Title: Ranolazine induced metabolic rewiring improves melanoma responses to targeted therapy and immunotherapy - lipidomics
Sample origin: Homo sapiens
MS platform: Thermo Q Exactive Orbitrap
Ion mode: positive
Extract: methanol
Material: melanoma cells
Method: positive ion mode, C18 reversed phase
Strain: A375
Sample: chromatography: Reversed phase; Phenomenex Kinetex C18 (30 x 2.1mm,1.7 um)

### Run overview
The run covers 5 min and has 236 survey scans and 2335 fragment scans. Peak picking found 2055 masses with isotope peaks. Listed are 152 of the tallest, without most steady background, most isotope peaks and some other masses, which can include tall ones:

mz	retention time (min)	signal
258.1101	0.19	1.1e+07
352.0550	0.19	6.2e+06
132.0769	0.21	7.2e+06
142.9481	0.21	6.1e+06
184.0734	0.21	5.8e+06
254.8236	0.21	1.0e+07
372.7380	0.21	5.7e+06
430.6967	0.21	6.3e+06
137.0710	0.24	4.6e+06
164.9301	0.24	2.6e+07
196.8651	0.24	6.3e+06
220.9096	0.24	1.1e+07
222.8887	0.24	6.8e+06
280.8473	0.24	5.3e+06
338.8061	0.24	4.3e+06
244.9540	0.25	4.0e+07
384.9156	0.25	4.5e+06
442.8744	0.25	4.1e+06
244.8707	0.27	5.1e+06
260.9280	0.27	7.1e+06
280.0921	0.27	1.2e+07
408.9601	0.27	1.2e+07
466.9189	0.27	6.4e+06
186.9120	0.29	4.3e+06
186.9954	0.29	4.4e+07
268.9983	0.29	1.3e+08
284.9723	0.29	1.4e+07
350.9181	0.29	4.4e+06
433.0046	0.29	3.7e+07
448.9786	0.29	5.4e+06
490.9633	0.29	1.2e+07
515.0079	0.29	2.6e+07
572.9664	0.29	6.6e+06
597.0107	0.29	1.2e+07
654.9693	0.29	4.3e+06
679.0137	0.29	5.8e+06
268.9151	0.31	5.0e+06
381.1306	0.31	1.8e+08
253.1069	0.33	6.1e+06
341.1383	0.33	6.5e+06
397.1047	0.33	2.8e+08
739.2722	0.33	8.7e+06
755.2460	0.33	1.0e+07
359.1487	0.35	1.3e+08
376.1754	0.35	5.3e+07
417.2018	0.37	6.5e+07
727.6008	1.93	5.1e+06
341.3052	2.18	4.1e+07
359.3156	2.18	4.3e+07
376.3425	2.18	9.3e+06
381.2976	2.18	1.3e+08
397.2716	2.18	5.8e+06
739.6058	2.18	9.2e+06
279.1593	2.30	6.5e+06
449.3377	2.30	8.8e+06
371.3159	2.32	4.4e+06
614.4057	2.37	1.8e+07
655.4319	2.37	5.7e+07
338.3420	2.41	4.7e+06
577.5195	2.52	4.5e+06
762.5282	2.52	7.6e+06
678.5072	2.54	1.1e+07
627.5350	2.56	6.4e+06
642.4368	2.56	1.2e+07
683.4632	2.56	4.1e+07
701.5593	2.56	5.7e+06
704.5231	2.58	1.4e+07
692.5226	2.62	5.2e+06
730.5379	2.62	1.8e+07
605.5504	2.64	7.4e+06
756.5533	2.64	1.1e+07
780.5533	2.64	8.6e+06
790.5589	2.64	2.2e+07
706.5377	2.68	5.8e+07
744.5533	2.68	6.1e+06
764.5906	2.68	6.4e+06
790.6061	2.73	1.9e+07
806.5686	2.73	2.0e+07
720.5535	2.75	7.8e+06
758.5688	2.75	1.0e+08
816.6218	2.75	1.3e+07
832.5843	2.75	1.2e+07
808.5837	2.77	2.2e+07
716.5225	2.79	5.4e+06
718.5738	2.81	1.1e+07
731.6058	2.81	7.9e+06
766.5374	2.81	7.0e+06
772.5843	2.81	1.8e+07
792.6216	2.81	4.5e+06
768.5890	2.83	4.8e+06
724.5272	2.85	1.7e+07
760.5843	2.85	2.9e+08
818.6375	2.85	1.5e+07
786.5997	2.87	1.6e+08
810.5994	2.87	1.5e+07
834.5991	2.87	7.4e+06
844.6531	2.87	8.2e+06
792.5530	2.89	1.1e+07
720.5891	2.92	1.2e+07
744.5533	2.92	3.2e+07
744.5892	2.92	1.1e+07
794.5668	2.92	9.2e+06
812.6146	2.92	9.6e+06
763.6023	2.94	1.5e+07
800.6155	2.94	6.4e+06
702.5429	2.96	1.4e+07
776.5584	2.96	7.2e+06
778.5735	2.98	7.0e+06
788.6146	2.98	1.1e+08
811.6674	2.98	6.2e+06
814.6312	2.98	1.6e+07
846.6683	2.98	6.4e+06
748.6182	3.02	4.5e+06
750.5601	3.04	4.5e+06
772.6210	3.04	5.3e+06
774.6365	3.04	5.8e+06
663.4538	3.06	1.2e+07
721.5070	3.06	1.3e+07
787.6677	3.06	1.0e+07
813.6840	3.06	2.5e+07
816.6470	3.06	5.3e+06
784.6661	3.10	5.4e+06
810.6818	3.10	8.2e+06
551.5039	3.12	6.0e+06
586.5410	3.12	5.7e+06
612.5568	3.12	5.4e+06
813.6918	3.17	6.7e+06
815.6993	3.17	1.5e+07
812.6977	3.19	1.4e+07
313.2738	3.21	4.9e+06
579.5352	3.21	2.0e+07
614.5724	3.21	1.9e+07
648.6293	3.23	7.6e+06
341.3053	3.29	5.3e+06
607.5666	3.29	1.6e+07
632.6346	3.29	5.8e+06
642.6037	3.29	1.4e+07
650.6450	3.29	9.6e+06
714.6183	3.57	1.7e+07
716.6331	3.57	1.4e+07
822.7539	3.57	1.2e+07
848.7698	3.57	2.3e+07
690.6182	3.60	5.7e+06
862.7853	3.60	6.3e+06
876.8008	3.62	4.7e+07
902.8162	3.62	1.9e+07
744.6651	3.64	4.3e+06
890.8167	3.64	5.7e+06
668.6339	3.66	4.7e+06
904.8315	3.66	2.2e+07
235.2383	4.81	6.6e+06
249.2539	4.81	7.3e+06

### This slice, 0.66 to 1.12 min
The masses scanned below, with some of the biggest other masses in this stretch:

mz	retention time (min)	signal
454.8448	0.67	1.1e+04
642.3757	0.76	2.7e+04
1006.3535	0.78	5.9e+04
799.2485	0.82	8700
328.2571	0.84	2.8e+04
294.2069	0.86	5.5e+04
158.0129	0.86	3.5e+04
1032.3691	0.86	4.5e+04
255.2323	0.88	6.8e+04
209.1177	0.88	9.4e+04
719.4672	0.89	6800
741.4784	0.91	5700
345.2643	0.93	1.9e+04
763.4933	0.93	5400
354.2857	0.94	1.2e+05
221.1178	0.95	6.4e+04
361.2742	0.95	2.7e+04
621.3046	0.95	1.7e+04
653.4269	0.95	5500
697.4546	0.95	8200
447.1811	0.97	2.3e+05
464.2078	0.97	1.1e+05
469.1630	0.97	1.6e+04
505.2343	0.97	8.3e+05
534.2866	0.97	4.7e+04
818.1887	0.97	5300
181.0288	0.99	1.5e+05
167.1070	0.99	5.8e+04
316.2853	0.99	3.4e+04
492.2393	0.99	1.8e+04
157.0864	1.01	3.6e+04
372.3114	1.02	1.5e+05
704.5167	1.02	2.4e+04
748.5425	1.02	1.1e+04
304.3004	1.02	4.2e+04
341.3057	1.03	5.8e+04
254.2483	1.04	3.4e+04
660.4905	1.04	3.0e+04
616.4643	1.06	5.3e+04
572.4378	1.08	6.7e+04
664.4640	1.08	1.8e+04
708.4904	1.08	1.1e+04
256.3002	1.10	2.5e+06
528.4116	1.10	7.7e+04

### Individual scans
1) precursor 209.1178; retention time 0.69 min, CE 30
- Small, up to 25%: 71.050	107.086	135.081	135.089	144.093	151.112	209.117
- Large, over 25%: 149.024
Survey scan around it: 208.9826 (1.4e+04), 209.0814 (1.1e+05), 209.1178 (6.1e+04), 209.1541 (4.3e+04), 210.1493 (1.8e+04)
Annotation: Ion formula C12H17O3+; adduct and structure open. Possibly formed in the source. Much of the strong signal is not assigned to this ion. The spectrum may be mixed.

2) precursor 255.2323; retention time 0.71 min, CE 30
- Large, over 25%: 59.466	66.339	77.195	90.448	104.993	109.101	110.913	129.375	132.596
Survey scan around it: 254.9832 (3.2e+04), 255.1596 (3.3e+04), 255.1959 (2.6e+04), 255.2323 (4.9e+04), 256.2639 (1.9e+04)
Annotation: Ion formula probably C16H31O2+. A better scan would help confirm this. Much of the strong signal is not assigned to this ion. The spectrum may be mixed.

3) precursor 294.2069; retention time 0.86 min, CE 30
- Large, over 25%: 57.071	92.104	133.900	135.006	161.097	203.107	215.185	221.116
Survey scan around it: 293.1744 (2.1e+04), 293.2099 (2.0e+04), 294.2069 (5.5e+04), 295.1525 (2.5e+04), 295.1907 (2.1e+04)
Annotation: Ion formula C17H28NO3+; adduct and structure open. Much of the strong signal is not assigned to this ion.

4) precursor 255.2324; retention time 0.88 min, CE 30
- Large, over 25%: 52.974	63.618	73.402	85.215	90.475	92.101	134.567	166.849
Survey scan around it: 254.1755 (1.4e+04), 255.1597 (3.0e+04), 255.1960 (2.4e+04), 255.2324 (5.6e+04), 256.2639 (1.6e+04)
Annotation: Ion formula probably C16H31O2+. Much of the strong signal is not assigned to this ion. The spectrum may be mixed.

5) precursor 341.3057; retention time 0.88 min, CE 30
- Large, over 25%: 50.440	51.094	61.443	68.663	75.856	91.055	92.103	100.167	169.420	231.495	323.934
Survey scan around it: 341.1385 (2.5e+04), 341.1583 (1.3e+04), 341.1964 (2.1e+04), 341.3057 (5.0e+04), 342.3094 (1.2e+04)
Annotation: Ion formula probably C21H41O3+. A better scan would help confirm this. Much of the strong signal is not assigned to this ion. The spectrum may be mixed.

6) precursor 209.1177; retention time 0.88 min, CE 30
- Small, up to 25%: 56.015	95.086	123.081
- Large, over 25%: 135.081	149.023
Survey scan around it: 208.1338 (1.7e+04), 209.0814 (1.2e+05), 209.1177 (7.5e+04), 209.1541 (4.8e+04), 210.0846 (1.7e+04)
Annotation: Ion formula C12H17O3+; adduct and structure open. A better scan would help confirm this. Much of the strong signal is not assigned to this ion. The spectrum may be mixed.

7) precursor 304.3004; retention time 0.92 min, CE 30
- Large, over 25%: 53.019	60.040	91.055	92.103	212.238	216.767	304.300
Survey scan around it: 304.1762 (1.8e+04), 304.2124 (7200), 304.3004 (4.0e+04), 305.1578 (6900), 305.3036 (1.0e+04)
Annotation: Ion formula probably C21H38N+.

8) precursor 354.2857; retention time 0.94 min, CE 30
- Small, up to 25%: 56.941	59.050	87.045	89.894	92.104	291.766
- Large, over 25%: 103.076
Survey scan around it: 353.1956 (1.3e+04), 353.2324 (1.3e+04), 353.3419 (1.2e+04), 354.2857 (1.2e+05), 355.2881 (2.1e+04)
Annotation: Ion C17H40NO6+, likely [M+NH4]+ of C17H36O6; structure open. (p = 0.90).
Candidates for C17H36O6 [M+NH4]+, with the chance of each:
  CCCCOCCOCCOCOCCOCCOCCCC, p=0.32
  other, p=0.68
Assigned peaks:
  59.050: C3H7O+
  87.045: C4H7O2+
  103.076: C5H11O2+

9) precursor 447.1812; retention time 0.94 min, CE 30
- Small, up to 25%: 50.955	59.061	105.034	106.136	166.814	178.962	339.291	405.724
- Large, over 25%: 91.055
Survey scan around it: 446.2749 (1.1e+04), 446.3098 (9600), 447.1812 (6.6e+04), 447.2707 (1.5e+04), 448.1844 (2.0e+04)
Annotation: Low-mass fragments fit 91.055 C7H7+, 59.061 C2H7N2+.

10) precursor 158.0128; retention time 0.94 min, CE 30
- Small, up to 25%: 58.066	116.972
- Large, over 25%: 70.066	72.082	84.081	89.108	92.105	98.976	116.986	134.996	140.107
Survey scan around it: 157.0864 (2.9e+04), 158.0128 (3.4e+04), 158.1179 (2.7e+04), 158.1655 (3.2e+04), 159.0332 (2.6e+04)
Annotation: Likely inorganic or metal-containing ion. A better scan would help confirm this. (p = 0.78) The spectrum may be mixed.

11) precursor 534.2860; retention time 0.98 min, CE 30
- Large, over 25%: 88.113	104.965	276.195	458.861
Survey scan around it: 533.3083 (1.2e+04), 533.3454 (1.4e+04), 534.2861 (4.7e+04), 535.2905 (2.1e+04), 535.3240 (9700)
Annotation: Ion formula probably C27H45NNaO6S+. (p = 0.54).
Assigned peaks:
  88.113: C5H14N+
  104.965: C2HO3S+
  276.195: C15H27NNaO2+

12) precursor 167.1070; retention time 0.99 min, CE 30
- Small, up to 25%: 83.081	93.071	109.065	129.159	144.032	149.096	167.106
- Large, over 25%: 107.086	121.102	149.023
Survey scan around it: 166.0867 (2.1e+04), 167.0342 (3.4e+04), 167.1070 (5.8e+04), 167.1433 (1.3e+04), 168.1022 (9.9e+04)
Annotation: Ion formula C10H15O2+; adduct and structure open. The spectrum may be mixed.

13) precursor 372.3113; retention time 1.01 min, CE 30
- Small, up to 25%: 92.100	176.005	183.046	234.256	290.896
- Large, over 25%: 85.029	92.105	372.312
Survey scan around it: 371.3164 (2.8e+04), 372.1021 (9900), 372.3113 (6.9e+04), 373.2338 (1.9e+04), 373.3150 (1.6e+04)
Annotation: Ion formula probably C21H42NO4+.

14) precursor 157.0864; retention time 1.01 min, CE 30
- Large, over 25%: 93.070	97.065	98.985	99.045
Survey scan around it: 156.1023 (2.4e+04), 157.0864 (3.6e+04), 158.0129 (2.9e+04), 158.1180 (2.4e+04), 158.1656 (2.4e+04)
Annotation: Ion formula probably C8H13O3+. (p = 0.74) The spectrum may be mixed.
Assigned peaks:
  93.070: C7H9+ (CH2O2 + H2O lost)
  97.065: C6H9O+ (C2H4O2 lost)
  99.045: C5H7O2+ (C3H6O lost)

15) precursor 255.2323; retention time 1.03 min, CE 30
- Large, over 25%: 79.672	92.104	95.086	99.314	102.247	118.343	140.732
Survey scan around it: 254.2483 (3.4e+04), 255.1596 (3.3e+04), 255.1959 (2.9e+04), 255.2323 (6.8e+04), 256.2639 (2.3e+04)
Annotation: Ion formula probably C16H31O2+. A better scan would help confirm this. Much of the strong signal is not assigned to this ion. The spectrum may be mixed.

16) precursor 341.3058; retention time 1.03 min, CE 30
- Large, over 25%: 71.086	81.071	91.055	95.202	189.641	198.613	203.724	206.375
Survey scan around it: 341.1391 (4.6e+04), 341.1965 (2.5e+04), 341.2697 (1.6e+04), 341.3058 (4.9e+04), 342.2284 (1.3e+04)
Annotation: Ion formula probably C21H41O3+. Much of the strong signal is not assigned to this ion. The spectrum may be mixed.

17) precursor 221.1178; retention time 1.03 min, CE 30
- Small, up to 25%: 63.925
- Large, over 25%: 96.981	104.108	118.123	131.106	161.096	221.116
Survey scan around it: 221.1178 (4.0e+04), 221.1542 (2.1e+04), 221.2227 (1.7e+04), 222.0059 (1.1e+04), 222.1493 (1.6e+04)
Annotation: Ion formula probably C13H17O3+. A better scan would help confirm this. Much of the strong signal is not assigned to this ion. The spectrum may be mixed.

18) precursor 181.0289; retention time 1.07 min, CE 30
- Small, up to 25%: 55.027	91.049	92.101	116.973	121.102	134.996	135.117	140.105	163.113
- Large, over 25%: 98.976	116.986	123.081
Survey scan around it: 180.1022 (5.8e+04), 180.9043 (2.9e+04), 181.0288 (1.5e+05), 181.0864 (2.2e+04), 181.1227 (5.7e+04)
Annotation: Likely calcium adduct ion: CaC6H9N2O2+. (p = 0.52) The spectrum may be mixed.

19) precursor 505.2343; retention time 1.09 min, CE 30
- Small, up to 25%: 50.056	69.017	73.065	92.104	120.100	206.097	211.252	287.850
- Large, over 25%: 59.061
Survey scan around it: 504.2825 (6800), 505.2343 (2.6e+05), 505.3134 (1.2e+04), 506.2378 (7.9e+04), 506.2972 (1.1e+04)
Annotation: Ranked ion formulas (unconfirmed): C29H33N2O6+, score 0.24. Low-mass fragments fit 59.061 C2H7N2+.

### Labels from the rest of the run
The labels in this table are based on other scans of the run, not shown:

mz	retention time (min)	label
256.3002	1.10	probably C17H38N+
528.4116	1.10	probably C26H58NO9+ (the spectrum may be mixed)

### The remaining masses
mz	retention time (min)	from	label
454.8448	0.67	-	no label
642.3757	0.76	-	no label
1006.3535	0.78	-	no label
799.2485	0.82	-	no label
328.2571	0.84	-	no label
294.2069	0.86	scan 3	probably C17H28NO3+ (the spectrum may be mixed)
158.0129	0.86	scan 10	probably an inorganic or metal-containing ion
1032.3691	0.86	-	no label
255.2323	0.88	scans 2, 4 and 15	tentatively C16H31O2+ (the spectrum may be mixed)
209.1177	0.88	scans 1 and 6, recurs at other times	probably C12H17O3+ (the spectrum may be mixed) (perhaps background, or a peak's tail)
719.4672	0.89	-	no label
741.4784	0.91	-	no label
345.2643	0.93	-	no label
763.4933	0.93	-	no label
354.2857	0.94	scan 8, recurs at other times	probably C17H36O6 [M+NH4]+ (perhaps background, or a peak's tail)
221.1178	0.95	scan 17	tentatively C13H17O3+ (the spectrum may be mixed)
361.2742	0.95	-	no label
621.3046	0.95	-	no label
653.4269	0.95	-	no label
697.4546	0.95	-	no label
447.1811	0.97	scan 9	no label
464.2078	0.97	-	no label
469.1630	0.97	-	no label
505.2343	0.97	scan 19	no label
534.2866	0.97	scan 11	tentatively C27H45NNaO6S+
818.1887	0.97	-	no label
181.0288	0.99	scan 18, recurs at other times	probably a calcium adduct ion (perhaps background, or a peak's tail)
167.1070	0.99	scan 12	probably C10H15O2+ (the spectrum may be mixed)
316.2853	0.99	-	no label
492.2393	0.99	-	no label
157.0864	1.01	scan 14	tentatively C8H13O3+ (the spectrum may be mixed)
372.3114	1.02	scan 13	tentatively C21H42NO4+
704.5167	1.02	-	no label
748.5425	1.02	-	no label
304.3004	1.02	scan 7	tentatively C21H38N+
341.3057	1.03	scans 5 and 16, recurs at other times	tentatively C21H41O3+ (the spectrum may be mixed) (perhaps background, or a peak's tail)
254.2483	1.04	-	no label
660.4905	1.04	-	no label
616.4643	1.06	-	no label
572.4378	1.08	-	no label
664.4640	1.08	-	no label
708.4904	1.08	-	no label